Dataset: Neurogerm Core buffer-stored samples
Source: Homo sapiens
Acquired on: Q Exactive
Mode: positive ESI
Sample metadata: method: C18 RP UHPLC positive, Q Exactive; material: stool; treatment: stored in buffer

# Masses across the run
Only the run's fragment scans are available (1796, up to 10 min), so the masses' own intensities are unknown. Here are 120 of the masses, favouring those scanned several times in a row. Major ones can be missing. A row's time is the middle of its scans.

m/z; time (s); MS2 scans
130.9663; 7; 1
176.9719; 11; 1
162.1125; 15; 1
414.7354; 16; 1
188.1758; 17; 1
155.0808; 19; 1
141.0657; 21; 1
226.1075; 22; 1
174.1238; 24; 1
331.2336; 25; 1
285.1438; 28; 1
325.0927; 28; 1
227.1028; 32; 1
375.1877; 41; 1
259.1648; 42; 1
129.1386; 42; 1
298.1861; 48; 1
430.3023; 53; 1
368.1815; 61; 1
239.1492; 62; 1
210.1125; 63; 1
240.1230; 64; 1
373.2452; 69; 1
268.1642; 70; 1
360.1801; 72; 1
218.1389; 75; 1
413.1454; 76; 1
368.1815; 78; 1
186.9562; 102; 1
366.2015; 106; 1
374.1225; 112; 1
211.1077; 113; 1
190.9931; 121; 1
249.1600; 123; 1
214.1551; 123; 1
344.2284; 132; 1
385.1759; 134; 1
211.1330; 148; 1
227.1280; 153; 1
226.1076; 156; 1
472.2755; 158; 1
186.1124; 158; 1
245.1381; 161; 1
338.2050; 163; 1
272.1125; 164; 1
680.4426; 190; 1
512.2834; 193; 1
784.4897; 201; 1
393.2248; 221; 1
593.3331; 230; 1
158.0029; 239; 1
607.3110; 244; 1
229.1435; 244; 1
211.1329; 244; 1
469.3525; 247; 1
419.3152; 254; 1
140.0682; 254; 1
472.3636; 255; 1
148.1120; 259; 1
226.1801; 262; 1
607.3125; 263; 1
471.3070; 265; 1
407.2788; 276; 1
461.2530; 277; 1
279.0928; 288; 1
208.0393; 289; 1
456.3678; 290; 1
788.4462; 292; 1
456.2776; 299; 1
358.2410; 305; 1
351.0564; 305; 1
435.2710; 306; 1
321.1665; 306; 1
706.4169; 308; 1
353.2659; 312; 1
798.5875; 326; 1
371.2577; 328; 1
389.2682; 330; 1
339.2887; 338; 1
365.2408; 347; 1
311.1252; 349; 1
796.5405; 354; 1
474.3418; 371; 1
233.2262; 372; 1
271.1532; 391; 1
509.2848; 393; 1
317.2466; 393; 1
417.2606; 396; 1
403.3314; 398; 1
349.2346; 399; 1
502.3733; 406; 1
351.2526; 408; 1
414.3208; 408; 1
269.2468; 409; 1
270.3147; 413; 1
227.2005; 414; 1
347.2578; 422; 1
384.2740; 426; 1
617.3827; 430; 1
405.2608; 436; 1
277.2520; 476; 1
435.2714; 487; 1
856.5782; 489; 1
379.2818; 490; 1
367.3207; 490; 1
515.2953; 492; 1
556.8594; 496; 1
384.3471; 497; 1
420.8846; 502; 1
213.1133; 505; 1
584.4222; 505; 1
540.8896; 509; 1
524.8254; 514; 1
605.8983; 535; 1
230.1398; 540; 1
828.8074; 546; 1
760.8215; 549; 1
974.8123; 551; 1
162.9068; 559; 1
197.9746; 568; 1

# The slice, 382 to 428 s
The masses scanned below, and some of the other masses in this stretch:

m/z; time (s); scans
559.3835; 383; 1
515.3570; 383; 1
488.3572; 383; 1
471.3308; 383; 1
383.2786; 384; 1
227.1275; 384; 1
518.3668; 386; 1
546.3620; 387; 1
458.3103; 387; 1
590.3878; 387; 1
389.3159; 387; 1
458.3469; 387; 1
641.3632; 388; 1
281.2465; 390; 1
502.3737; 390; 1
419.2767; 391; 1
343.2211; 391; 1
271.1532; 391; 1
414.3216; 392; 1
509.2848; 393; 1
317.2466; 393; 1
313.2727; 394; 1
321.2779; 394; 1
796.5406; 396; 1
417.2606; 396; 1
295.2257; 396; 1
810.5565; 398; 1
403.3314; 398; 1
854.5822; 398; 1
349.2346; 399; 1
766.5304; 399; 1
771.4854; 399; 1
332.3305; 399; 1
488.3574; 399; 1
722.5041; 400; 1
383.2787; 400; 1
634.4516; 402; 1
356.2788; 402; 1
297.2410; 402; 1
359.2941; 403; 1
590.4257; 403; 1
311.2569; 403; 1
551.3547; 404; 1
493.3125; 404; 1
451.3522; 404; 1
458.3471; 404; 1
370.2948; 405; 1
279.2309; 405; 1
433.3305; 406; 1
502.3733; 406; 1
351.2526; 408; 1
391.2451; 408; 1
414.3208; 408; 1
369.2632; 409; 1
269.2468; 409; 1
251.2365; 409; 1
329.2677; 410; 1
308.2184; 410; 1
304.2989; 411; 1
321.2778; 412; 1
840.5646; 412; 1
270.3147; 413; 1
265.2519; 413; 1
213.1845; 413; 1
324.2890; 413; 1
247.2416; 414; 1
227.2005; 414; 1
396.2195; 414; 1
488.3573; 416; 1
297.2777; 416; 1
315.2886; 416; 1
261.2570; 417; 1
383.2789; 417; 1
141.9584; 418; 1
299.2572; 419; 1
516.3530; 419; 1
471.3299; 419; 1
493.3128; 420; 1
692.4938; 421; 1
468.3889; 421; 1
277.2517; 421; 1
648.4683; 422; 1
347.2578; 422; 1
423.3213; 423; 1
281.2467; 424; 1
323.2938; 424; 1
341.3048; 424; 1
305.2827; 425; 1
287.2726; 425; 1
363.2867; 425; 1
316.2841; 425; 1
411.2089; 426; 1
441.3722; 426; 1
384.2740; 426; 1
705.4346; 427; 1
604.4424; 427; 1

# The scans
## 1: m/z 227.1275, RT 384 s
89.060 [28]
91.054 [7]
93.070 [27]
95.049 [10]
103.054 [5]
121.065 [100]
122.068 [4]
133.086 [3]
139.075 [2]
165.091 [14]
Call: [M+H]+ of C12H18O4, probably 2-[2-(2-phenoxyethoxy)ethoxy]ethanol, OCCOCCOCCOc1ccccc1. (p = 0.75). Likely class: Phenol ethers.
Ranked candidates for C12H18O4 [M+H]+: 2-[2-(2-phenoxyethoxy)ethoxy]ethanol, OCCOCCOCCOc1ccccc1 0.75 | something else 0.25
Annotated peaks: 89.060 C4H9O2+ | 91.054 C7H7+ | 93.070 C7H9+ | 95.049 C6H7O+ | 103.054 C8H7+ | 121.065 C8H9O+ | 165.091 C10H13O2+

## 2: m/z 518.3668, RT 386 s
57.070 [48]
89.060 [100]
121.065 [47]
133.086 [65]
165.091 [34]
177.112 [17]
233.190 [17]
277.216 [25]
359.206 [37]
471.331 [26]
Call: Tentative composition C27H52NO8+. (p = 0.57).
Annotated peaks: 57.070 C4H9+ | 121.065 C8H9O+ | 165.091 C10H13O2+ | 233.190 C16H25O+ | 277.216 C18H29O2+ | 359.206 C18H31O7+ | 471.331 C26H47O7+

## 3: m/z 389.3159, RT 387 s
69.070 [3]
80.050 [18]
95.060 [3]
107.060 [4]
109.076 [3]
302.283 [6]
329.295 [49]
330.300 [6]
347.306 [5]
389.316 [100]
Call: Tentative composition C24H41N2O2+. (p = 0.54).
Annotated peaks: 69.070 C5H9+ | 80.050 C5H6N+ | 95.060 C5H7N2+ | 107.060 C6H7N2+ | 109.076 C6H9N2+ | 302.283 C21H36N+ | 329.295 C22H37N2+ | 347.306 C22H39N2O+ | 389.316 precursor

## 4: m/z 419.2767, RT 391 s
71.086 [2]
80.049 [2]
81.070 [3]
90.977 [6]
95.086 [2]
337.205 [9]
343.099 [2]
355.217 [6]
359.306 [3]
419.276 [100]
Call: Tentative composition C23H40NaO5+. A better scan would help confirm this.

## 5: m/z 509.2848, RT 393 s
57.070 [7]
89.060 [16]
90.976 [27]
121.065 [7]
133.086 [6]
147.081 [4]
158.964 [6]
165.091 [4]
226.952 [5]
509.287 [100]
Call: Tentative composition C26H46KO7+. This ion alone may not settle the call.

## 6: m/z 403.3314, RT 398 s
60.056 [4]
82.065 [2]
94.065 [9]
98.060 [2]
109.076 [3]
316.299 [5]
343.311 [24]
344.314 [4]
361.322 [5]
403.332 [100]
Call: Tentative composition C25H43N2O2+. (p = 0.75).
Annotated peaks: 82.065 C5H8N+ | 94.065 C6H8N+ | 98.060 C5H8NO+ | 109.076 C6H9N2+ | 316.299 C22H38N+ | 343.311 C23H39N2+ | 361.322 C23H41N2O+ | 403.332 precursor

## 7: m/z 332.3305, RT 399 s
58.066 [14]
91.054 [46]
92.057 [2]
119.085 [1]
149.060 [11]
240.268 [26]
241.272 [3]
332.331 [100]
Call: [M]+ of C23H42N: Benzyl-dimethyl-tetradecylammonium, CCCCCCCCCCCCCC[N+](C)(C)Cc1ccccc1, or an isomer much like it. (p = 0.95). Likely class: Benzene and substituted derivatives.
Annotated peaks: 58.066 C3H8N+ | 91.054 C7H7+ | 240.268 C16H34N+ | 332.331 precursor

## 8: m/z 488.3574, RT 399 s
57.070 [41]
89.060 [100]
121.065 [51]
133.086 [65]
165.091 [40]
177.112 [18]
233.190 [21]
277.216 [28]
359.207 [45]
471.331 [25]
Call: [M+NH4]+ of C26H46O7, probably CC(C)(C)CC(C)(C)c1ccc(OCCOCCOCCOCCOCCOCCO)cc1. (p = 0.78). Likely class: Benzene and substituted derivatives.
Ranked candidates for C26H46O7 [M+NH4]+: CC(C)(C)CC(C)(C)c1ccc(OCCOCCOCCOCCOCCOCCO)cc1 0.78 | something else 0.22
Annotated peaks: 57.070 C4H9+ | 121.065 C8H9O+ | 165.091 C10H13O2+ | 233.190 C16H25O+ | 359.207 C18H31O7+ | 471.331 C26H47O7+

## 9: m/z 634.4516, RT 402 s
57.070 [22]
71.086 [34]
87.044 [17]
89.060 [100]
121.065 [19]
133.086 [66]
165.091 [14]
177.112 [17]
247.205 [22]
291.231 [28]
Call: Putatively Nonoxynol-9 (C33H60O10, [M+NH4]+): C(COCCOCCOCCOCCOCCOCCO)OCCOCCOc1ccc(CCCCCCCCC)cc1. Compound class: Phenol ethers.
Annotated peaks: 57.070 C4H9+ | 71.086 C5H11+ | 87.044 C4H7O2+ | 89.060 C4H9O2+ | 121.065 C8H9O+ | 133.086 C6H13O3+ | 165.091 C10H13O2+ | 177.112 C8H17O4+ | 247.205 C17H27O+ | 291.231 C19H31O2+

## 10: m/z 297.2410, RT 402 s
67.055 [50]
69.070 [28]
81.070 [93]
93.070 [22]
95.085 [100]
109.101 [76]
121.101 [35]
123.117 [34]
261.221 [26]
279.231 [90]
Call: Composition C18H33O3+; not identified further. (p = 1.00).
Annotated peaks: 67.055 C5H7+ | 69.070 C5H9+ | 81.070 C6H9+ | 93.070 C7H9+ | 95.085 C7H11+ | 109.101 C8H13+ | 121.101 C9H13+ | 123.117 C9H15+ | 261.221 C18H29O+ | 279.231 C18H31O2+

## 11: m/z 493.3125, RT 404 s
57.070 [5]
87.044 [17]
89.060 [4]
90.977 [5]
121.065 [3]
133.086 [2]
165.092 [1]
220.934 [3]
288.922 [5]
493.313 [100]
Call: Elutes with scan 8, and the two masses fit one molecule, C26H46O7, as [M+NH4]+ there and [M+Na]+ here. [M+Na]+ of C26H46O7, probably CC(C)(C)CC(C)(C)c1ccc(OCCOCCOCCOCCOCCOCCO)cc1. (p = 0.73). Likely class: Benzene and substituted derivatives. This ion alone may not settle the call.
Annotated peaks: 57.070 C4H9+ | 87.044 C4H7O2+ | 121.065 C8H9O+ | 165.092 C10H13O2+ | 493.313 precursor

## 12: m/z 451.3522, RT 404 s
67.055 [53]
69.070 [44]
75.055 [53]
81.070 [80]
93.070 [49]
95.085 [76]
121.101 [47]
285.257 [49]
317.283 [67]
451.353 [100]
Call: Tentative composition C26H47N2O4+. The call may need more than this one scan. (p = 0.62).
Annotated peaks: 67.055 C5H7+ | 69.070 C5H9+ | 75.055 C2H7N2O+ | 81.070 C6H9+ | 93.070 C7H9+ | 95.085 C7H11+ | 121.101 C9H13+ | 285.257 C21H33+ | 317.283 C22H37O+ | 451.353 precursor

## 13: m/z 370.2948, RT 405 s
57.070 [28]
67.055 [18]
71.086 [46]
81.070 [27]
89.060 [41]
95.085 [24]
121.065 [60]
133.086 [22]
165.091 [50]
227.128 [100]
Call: Likely formula C21H36O4 ([M+NH4]+, ion C21H40NO4+). (p = 0.95). Likely class: Phenol ethers.
Annotated peaks: 57.070 C4H9+ | 67.055 C5H7+ | 71.086 C5H11+ | 81.070 C6H9+ | 95.085 C7H11+ | 121.065 C8H9O+ | 165.091 C10H13O2+ | 227.128 C12H19O4+

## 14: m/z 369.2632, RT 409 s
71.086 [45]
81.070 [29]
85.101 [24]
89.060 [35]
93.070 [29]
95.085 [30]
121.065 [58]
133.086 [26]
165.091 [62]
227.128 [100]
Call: Likely formula C21H36O5 ([M+H]+, ion C21H37O5+). (p = 0.76).
Annotated peaks: 71.086 C5H11+ | 81.070 C6H9+ | 85.101 C6H13+ | 93.070 C7H9+ | 95.085 C7H11+ | 121.065 C8H9O+ | 165.091 C10H13O2+ | 227.128 C12H19O4+

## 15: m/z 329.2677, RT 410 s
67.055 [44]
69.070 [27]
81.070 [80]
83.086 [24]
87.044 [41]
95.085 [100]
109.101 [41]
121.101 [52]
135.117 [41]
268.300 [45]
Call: Likely formula C19H36O4 ([M+H]+, ion C19H37O4+). (p = 0.81). Likely class: Fatty Acyls.
Annotated peaks: 67.055 C5H7+ | 69.070 C5H9+ | 81.070 C6H9+ | 83.086 C6H11+ | 87.044 C4H7O2+ | 95.085 C7H11+ | 109.101 C8H13+ | 121.101 C9H13+ | 135.117 C10H15+

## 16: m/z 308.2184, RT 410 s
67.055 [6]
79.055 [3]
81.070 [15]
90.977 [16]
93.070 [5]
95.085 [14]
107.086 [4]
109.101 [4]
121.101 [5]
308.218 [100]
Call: Fragments with one fitting formula: 109.101 C8H13+, 107.086 C8H11+, 95.085 C7H11+, 93.070 C7H9+, 81.070 C6H9+, 79.055 C6H7+, 67.055 C5H7+.

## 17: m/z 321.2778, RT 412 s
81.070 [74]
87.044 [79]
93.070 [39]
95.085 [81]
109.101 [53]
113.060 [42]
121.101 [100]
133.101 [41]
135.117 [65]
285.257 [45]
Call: Composition C21H37O2+; not identified further. (p = 1.00).
Annotated peaks: 81.070 C6H9+ | 87.044 C4H7O2+ | 93.070 C7H9+ | 95.085 C7H11+ | 109.101 C8H13+ | 113.060 C6H9O2+ | 121.101 C9H13+ | 133.101 C10H13+ | 135.117 C10H15+ | 285.257 C21H33+

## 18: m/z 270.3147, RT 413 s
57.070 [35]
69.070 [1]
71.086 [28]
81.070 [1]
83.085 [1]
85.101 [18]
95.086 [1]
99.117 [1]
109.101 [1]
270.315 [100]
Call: Composition C18H40N+; not identified further. (p = 1.00). Likely class: Organonitrogen compounds.
Annotated peaks: 57.070 C4H9+ | 71.086 C5H11+ | 85.101 C6H13+ | 270.315 precursor

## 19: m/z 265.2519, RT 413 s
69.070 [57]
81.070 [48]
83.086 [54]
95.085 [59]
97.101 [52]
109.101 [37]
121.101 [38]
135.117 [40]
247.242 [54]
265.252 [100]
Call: Composition C18H33O+; not identified further. (p = 1.00). Likely class: Fatty Acyls.
Annotated peaks: 69.070 C5H9+ | 81.070 C6H9+ | 83.086 C6H11+ | 95.085 C7H11+ | 97.101 C7H13+ | 109.101 C8H13+ | 121.101 C9H13+ | 135.117 C10H15+ | 247.242 C18H31+ | 265.252 precursor

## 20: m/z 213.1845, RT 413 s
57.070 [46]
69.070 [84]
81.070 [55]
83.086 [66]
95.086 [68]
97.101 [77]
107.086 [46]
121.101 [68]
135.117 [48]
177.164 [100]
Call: Composition C13H25O2+; not identified further. (p = 1.00).
Ranked candidates: 13-Hydroxytridecanoic acid, O=C(O)CCCCCCCCCCCCO as [M+H-H2O]+ 0.04 | delta-Tridecalactone, CCCCCCCCC1CCCC(=O)O1 as [M+H]+ 0.04 | 8-hydroxytridecanoic acid, CCCCCC(O)CCCCCCC(=O)O as [M+H-H2O]+ 0.03 | something else 0.89
Annotated peaks: 57.070 C4H9+ | 69.070 C5H9+ | 81.070 C6H9+ | 83.086 C6H11+ | 95.086 C7H11+ | 97.101 C7H13+ | 107.086 C8H11+ | 135.117 C10H15+ | 177.164 C13H21+

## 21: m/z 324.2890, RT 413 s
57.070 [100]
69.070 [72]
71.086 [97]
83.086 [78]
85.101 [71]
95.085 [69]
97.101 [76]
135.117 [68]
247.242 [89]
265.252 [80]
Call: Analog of FA 18:1 amide; mass difference +42.0106, +C2H2O. Likely C20H37NO2, observed as [M+H]+. Likely change: an acetyl group added. The formula is firmer than the structure.
Annotated peaks: 57.070 C4H9+ | 69.070 C5H9+ | 71.086 C5H11+ | 83.086 C6H11+ | 85.101 C6H13+ | 95.085 C7H11+ | 97.101 C7H13+ | 135.117 C10H15+ | 247.242 C18H31+ | 265.252 C18H33O+

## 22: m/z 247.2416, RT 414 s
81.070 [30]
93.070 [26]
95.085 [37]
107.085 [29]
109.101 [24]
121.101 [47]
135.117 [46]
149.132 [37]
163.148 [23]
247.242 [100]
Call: Composition C18H31+; not identified further. (p = 1.00).
Annotated peaks: 81.070 C6H9+ | 93.070 C7H9+ | 95.085 C7H11+ | 107.085 C8H11+ | 109.101 C8H13+ | 121.101 C9H13+ | 135.117 C10H15+ | 149.132 C11H17+ | 163.148 C12H19+ | 247.242 precursor

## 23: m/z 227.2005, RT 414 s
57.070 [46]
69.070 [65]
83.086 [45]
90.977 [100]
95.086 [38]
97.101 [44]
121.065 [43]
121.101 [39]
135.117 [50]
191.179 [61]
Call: Likely formula C14H26O2 ([M+H]+, ion C14H27O2+). (p = 0.92). Likely class: Fatty Acyls.
Annotated peaks: 57.070 C4H9+ | 69.070 C5H9+ | 83.086 C6H11+ | 95.086 C7H11+ | 97.101 C7H13+ | 121.101 C9H13+ | 191.179 C14H23+

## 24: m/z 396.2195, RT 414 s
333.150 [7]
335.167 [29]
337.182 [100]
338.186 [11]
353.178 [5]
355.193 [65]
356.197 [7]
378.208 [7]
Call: Level 4: C21H34NO4S+.
Annotated peaks: 333.150 C19H25O3S+ | 335.167 C19H27O3S+ | 337.182 C19H29O3S+ | 353.178 C19H29O4S+ | 355.193 C19H31O4S+ | 378.208 C21H32NO3S+

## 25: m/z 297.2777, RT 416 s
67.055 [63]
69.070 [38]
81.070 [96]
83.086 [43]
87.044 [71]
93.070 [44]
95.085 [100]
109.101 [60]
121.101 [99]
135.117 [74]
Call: Likely formula C19H36O2 ([M+H]+, ion C19H37O2+). (p = 0.77).
Annotated peaks: 67.055 C5H7+ | 69.070 C5H9+ | 81.070 C6H9+ | 83.086 C6H11+ | 87.044 C4H7O2+ | 93.070 C7H9+ | 95.085 C7H11+ | 109.101 C8H13+ | 121.101 C9H13+ | 135.117 C10H15+

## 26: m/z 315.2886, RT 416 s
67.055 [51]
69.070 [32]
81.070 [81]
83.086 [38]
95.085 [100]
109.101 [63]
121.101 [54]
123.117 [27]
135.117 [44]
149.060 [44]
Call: Likely formula C19H38O3 ([M+H]+, ion C19H39O3+). (p = 0.92).
Annotated peaks: 67.055 C5H7+ | 69.070 C5H9+ | 81.070 C6H9+ | 83.086 C6H11+ | 95.085 C7H11+ | 109.101 C8H13+ | 121.101 C9H13+ | 123.117 C9H15+ | 135.117 C10H15+

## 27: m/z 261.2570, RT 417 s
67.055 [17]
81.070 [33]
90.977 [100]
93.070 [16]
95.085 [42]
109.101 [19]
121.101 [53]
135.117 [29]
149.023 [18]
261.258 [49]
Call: Appears at about the same time as scan 25, and together they fit one molecule, C19H36O2, as [M+H]+ there and [M+H-2H2O]+ here. That would make the ion C19H33+.
Annotated peaks: 67.055 C5H7+ | 81.070 C6H9+ | 93.070 C7H9+ | 95.085 C7H11+ | 109.101 C8H13+ | 121.101 C9H13+ | 135.117 C10H15+ | 261.258 precursor

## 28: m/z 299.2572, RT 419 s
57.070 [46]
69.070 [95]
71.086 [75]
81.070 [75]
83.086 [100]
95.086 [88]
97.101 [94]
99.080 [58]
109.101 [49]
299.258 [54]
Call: Composition C18H35O3+; not identified further. (p = 1.00).
Annotated peaks: 57.070 C4H9+ | 69.070 C5H9+ | 71.086 C5H11+ | 81.070 C6H9+ | 83.086 C6H11+ | 95.086 C7H11+ | 97.101 C7H13+ | 99.080 C6H11O+ | 109.101 C8H13+ | 299.258 precursor

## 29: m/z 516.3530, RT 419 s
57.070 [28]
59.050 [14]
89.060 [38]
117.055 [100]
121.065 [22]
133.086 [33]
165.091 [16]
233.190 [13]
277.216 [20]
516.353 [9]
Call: Likely formula C27H46O8 ([M+NH4]+, ion C27H50NO8+). (p = 0.95). Likely class: Benzene and substituted derivatives.
Ranked candidates for C27H46O8 [M+NH4]+: COC(=O)COCCOCCOCCOCCOCCOc1ccc(C(C)(C)CC(C)(C)C)cc1 (in silico) 0.23 | something else 0.77
Annotated peaks: 57.070 C4H9+ | 59.050 C3H7O+ | 117.055 C5H9O3+ | 121.065 C8H9O+ | 165.091 C10H13O2+ | 233.190 C16H25O+ | 277.216 C18H29O2+ | 516.353 precursor

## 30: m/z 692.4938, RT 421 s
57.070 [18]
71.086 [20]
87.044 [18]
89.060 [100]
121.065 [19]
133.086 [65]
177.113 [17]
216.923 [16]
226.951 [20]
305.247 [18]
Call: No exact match. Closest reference: Nonoxynol-9, CCCCCCCCCc1ccc(OCCOCCOCCOCCOCCOCCOCCOCCOCCO)cc1 ([M+NH4]+ 634.4525), shifted by +58.0419 (+C3H6O). That gives C36H66O11 ([M+NH4]+). The link is tentative.
Annotated peaks: 57.070 C4H9+ | 71.086 C5H11+ | 87.044 C4H7O2+ | 89.060 C4H9O2+ | 121.065 C8H9O+ | 133.086 C6H13O3+ | 177.113 C8H17O4+ | 305.247 C20H33O2+

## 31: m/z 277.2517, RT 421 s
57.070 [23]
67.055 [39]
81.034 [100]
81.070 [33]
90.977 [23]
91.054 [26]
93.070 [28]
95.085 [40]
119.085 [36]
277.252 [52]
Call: Composition C19H33O+; not identified further. (p = 0.99).
Annotated peaks: 57.070 C4H9+ | 67.055 C5H7+ | 81.034 C5H5O+ | 81.070 C6H9+ | 91.054 C7H7+ | 93.070 C7H9+ | 95.085 C7H11+ | 119.085 C9H11+ | 277.252 precursor

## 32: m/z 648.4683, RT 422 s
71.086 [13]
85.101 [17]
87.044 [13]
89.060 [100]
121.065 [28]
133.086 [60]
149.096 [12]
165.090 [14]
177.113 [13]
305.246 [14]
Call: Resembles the [M+NH4]+ spectrum of Nonoxynol-9 (CCCCCCCCCc1ccc(OCCOCCOCCOCCOCCOCCOCCOCCOCCO)cc1, m/z 634.4525); the precursor differs by +CH2. That gives C34H62O10 ([M+NH4]+). Suggests one more CH2 (methylated form or homolog). The formula is firmer than the structure.
Annotated peaks: 71.086 C5H11+ | 85.101 C6H13+ | 87.044 C4H7O2+ | 121.065 C8H9O+ | 149.096 C10H13O+ | 165.090 C10H13O2+

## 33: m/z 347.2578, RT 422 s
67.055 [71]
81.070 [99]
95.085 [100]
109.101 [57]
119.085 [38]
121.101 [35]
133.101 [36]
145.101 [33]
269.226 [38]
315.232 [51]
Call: The ion is best explained as C22H35O3+.
Annotated peaks: 67.055 C5H7+ | 81.070 C6H9+ | 95.085 C7H11+ | 109.101 C8H13+ | 119.085 C9H11+ | 121.101 C9H13+ | 133.101 C10H13+ | 145.101 C11H13+ | 269.226 C20H29+ | 315.232 C21H31O2+

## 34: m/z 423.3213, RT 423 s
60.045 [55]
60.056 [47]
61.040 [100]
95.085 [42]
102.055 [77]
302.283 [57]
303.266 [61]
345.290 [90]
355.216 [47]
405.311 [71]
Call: Tentative composition C24H43N2O4+. (p = 0.78).
Annotated peaks: 60.045 C2H6NO+ | 95.085 C7H11+ | 102.055 C4H8NO2+ | 302.283 C21H36N+ | 345.290 C22H37N2O+ | 405.311 C24H41N2O3+

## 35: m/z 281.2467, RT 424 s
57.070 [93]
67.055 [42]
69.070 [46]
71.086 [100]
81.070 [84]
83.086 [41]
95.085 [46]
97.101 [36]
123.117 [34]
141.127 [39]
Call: Composition C18H33O2+; not identified further. (p = 1.00). Likely class: Fatty Acyls.
Annotated peaks: 57.070 C4H9+ | 67.055 C5H7+ | 69.070 C5H9+ | 71.086 C5H11+ | 81.070 C6H9+ | 83.086 C6H11+ | 95.085 C7H11+ | 97.101 C7H13+ | 123.117 C9H15+ | 141.127 C9H17O+

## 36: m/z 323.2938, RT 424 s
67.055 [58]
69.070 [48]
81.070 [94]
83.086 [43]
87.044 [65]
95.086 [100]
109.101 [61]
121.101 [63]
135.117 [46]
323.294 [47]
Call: Composition C21H39O2+; not identified further. (p = 1.00). Likely class: Fatty Acyls.
Annotated peaks: 67.055 C5H7+ | 69.070 C5H9+ | 81.070 C6H9+ | 83.086 C6H11+ | 87.044 C4H7O2+ | 95.086 C7H11+ | 109.101 C8H13+ | 121.101 C9H13+ | 135.117 C10H15+ | 323.294 precursor

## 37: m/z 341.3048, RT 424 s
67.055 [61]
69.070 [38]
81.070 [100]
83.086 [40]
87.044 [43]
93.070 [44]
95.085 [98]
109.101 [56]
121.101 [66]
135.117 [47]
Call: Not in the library, but it fragments like FA 22:1 offset by +1.9793 = +O -CH2. Likely C21H40O3, observed as [M+H]+. The scaffold is a hypothesis.
Annotated peaks: 67.055 C5H7+ | 69.070 C5H9+ | 81.070 C6H9+ | 83.086 C6H11+ | 87.044 C4H7O2+ | 93.070 C7H9+ | 95.085 C7H11+ | 109.101 C8H13+ | 121.101 C9H13+ | 135.117 C10H15+

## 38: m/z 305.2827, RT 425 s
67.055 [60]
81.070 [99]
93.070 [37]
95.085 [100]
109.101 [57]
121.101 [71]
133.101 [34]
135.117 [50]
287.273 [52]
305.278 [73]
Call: Elutes with scan 37, and the two masses fit one molecule, C21H40O3, as [M+H]+ there and [M+H-2H2O]+ here. That would make the ion C21H37O+.
Annotated peaks: 67.055 C5H7+ | 81.070 C6H9+ | 93.070 C7H9+ | 95.085 C7H11+ | 109.101 C8H13+ | 121.101 C9H13+ | 133.101 C10H13+ | 135.117 C10H15+ | 287.273 C21H35+

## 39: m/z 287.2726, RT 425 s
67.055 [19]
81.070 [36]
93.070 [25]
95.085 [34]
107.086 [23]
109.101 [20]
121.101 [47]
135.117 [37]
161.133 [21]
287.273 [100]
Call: Composition C21H35+; not identified further. (p = 0.99).
Annotated peaks: 67.055 C5H7+ | 81.070 C6H9+ | 93.070 C7H9+ | 95.085 C7H11+ | 107.086 C8H11+ | 109.101 C8H13+ | 121.101 C9H13+ | 135.117 C10H15+ | 161.133 C12H17+ | 287.273 precursor

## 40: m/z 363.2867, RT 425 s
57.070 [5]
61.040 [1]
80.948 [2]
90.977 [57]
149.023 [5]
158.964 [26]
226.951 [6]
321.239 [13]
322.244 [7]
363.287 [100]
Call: Appears at about the same time as scan 37, and the two masses fit one molecule, C21H40O3, as [M+H]+ there and [M+Na]+ here. That would make the ion C21H40NaO3+.

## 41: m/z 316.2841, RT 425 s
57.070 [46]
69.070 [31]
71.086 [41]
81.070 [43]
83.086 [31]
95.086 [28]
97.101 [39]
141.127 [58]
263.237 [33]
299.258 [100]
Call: Composition C18H38NO3+; not identified further. (p = 1.00). Likely class: Fatty Acyls.
Annotated peaks: 57.070 C4H9+ | 69.070 C5H9+ | 71.086 C5H11+ | 81.070 C6H9+ | 83.086 C6H11+ | 95.086 C7H11+ | 97.101 C7H13+ | 141.127 C9H17O+ | 263.237 C18H31O+ | 299.258 C18H35O3+

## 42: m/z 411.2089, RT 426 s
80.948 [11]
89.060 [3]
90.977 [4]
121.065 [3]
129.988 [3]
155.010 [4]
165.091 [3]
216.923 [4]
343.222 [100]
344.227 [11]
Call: Ranked ion formulas (unconfirmed): C24H31N2O2S+ 0.14.

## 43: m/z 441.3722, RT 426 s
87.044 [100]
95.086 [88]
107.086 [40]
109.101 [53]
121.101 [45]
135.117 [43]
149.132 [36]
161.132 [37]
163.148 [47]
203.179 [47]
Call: Composition C30H49O2+; not identified further. (p = 1.00). Likely class: Prenol lipids.
Annotated peaks: 87.044 C4H7O2+ | 95.086 C7H11+ | 107.086 C8H11+ | 109.101 C8H13+ | 121.101 C9H13+ | 135.117 C10H15+ | 149.132 C11H17+ | 161.132 C12H17+ | 163.148 C12H19+ | 203.179 C15H23+

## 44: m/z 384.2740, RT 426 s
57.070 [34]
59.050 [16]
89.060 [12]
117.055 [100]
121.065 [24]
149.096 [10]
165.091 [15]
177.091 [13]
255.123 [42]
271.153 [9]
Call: Likely formula C21H34O5 ([M+NH4]+, ion C21H38NO5+). (p = 0.95). Likely class: Benzene and substituted derivatives.
Ranked candidates for C21H34O5 [M+NH4]+: COC(=O)COCCOCCOc1ccc(C(C)(C)CC(C)(C)C)cc1 (in silico) 0.17 | something else 0.83
Annotated peaks: 57.070 C4H9+ | 59.050 C3H7O+ | 117.055 C5H9O3+ | 121.065 C8H9O+ | 149.096 C10H13O+ | 165.091 C10H13O2+ | 177.091 C11H13O2+ | 255.123 C13H19O5+ | 271.153 C14H23O5+

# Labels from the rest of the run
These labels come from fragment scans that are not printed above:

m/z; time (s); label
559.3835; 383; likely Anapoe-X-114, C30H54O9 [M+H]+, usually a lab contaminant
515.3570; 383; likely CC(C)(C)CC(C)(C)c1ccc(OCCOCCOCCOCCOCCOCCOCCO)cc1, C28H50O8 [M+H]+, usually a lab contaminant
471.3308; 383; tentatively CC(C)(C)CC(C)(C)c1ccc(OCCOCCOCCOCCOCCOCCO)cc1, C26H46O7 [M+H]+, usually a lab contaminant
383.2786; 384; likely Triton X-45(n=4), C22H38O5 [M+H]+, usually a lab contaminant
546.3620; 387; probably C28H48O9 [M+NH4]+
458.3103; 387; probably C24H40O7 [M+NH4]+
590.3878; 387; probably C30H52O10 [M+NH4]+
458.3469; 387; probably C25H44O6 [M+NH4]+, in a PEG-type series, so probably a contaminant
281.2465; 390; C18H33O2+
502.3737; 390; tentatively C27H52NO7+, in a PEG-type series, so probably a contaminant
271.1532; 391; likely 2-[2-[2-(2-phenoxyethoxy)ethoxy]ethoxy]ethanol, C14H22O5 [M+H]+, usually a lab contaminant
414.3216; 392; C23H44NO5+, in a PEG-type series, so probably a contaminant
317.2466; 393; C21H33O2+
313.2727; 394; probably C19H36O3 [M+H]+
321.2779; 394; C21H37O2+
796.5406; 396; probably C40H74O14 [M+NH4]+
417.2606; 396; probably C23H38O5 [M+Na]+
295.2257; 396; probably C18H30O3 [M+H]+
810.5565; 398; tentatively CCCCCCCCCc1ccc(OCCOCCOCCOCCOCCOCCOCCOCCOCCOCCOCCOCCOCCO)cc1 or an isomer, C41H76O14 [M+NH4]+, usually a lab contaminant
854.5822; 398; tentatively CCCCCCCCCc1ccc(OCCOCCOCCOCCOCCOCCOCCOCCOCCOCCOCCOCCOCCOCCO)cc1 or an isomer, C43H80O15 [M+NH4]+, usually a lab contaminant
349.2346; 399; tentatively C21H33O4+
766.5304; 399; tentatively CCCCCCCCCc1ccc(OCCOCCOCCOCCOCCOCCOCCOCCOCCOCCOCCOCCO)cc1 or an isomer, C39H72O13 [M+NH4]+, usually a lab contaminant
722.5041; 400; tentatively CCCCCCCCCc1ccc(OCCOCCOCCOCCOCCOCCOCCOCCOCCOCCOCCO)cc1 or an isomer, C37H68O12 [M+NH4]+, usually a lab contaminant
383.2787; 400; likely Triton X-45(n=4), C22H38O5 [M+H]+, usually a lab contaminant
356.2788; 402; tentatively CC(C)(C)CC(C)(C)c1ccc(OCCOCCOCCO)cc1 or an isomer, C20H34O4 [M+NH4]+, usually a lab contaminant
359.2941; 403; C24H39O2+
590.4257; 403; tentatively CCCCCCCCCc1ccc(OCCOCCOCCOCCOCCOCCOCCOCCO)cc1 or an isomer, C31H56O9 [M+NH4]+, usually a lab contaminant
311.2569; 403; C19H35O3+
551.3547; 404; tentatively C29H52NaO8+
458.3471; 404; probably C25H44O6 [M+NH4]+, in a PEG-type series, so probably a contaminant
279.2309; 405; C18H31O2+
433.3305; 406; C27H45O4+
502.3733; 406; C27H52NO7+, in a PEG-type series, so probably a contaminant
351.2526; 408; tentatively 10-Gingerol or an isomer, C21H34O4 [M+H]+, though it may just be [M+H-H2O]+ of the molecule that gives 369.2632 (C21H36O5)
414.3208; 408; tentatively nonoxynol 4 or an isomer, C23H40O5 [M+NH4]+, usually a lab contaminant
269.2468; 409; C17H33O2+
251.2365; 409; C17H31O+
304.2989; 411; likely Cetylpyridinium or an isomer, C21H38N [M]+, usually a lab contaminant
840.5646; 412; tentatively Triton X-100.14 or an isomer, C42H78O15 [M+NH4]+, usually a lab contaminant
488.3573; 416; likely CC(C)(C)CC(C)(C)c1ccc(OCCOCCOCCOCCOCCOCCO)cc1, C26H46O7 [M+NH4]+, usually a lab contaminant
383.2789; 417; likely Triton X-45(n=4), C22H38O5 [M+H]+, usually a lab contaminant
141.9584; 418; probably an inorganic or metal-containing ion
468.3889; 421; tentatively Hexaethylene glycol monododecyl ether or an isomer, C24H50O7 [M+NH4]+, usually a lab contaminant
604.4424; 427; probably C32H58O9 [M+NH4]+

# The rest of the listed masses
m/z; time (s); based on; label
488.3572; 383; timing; probably [M+NH4]+ of the molecule that gives 471.3308 (C26H46O7), usually a lab contaminant
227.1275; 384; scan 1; likely 2-[2-(2-phenoxyethoxy)ethoxy]ethanol, C12H18O4 [M+H]+, usually a lab contaminant
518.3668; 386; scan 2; tentatively C27H52NO8+, in a PEG-type series, so probably a contaminant
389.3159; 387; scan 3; tentatively C24H41N2O2+
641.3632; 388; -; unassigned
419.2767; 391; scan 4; tentatively C23H40NaO5+
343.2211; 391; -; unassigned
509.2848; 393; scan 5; tentatively C26H46KO7+
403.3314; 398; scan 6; tentatively C25H43N2O2+
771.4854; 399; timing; probably [M+Na]+ of the molecule that gives 766.5304 (C39H72O13), usually a lab contaminant
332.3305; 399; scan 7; Benzyl-dimethyl-tetradecylammonium or an isomer, C23H42N [M]+, usually a lab contaminant
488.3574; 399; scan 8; likely CC(C)(C)CC(C)(C)c1ccc(OCCOCCOCCOCCOCCOCCO)cc1, C26H46O7 [M+NH4]+, usually a lab contaminant
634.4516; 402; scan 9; putatively Nonoxynol-9, C33H60O10 [M+NH4]+, usually a lab contaminant
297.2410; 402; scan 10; C18H33O3+
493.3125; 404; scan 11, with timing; probably [M+Na]+ of the molecule that gives 488.3574 (C26H46O7), usually a lab contaminant
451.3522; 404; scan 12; tentatively C26H47N2O4+
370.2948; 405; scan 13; probably C21H36O4 [M+NH4]+, in a PEG-type series, so probably a contaminant
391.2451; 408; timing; probably [M+Na]+ of the molecule that gives 369.2632 (C21H36O5)
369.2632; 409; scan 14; probably C21H36O5 [M+H]+
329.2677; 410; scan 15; probably C19H36O4 [M+H]+
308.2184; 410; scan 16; unassigned
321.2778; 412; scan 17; C21H37O2+
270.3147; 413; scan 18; C18H40N+
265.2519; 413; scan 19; C18H33O+
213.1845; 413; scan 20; C13H25O2+
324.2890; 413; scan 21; probably C20H37NO2 [M+H]+
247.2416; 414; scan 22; C18H31+
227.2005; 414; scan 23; probably C14H26O2 [M+H]+
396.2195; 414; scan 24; C21H34NO4S+
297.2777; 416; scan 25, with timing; probably [M+H-H2O]+ of the molecule that gives 315.2886 (C19H38O3)
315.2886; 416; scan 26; probably C19H38O3 [M+H]+
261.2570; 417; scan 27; C19H33+
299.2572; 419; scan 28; C18H35O3+
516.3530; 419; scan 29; probably C27H46O8 [M+NH4]+
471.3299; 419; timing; probably [M+H]+ of the molecule that gives 488.3573 (C26H46O7), usually a lab contaminant
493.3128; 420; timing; probably [M+Na]+ of the molecule that gives 488.3573 (C26H46O7), usually a lab contaminant
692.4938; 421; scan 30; probably C36H66O11 [M+NH4]+
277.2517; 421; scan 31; C19H33O+
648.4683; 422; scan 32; probably C34H62O10 [M+NH4]+
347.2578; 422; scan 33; C22H35O3+
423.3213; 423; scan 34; tentatively C24H43N2O4+
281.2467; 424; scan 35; C18H33O2+
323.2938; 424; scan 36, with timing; probably [M+H-H2O]+ of the molecule that gives 341.3048 (C21H40O3)
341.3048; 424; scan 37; probably C21H40O3 [M+H]+
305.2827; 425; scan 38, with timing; probably [M+H-2H2O]+ of the molecule that gives 341.3048 (C21H40O3)
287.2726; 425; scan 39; C21H35+
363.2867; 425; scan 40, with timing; probably [M+Na]+ of the molecule that gives 341.3048 (C21H40O3)
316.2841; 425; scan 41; C18H38NO3+
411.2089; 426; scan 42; unassigned
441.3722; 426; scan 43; C30H49O2+
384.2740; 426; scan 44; probably C21H34O5 [M+NH4]+
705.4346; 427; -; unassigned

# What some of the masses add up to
- At 383 s, 2 masses probably come from one molecule, tentatively CC(C)(C)CC(C)(C)c1ccc(OCCOCCOCCOCCOCCOCCO)cc1 (C26H46O7), usually a lab contaminant: 471.3308 [M+H]+ and 488.3572 [M+NH4]+.
- At 399 s, 2 masses probably come from one molecule, tentatively CCCCCCCCCc1ccc(OCCOCCOCCOCCOCCOCCOCCOCCOCCOCCOCCOCCO)cc1 or an isomer (C39H72O13), usually a lab contaminant: 766.5304 [M+NH4]+ and 771.4854 [M+Na]+.
- At 399 s, 2 masses probably come from one molecule, likely CC(C)(C)CC(C)(C)c1ccc(OCCOCCOCCOCCOCCOCCO)cc1 (C26H46O7), usually a lab contaminant: 488.3574 [M+NH4]+ and 493.3125 [M+Na]+.
- At 409 s, 2 masses probably come from one molecule, C21H36O5: 369.2632 [M+H]+ and 391.2451 [M+Na]+.
- At 416 s, 3 masses probably come from one molecule, likely CC(C)(C)CC(C)(C)c1ccc(OCCOCCOCCOCCOCCOCCO)cc1 (C26H46O7), usually a lab contaminant: 488.3573 [M+NH4]+, 471.3299 [M+H]+ and 493.3128 [M+Na]+.
- At 416 s, 2 masses probably come from one molecule, C19H38O3: 315.2886 [M+H]+ and 297.2777 [M+H-H2O]+.
- At 424 s, 4 masses probably come from one molecule, C21H40O3: 341.3048 [M+H]+, 363.2867 [M+Na]+, 323.2938 [M+H-H2O]+ and 305.2827 [M+H-2H2O]+.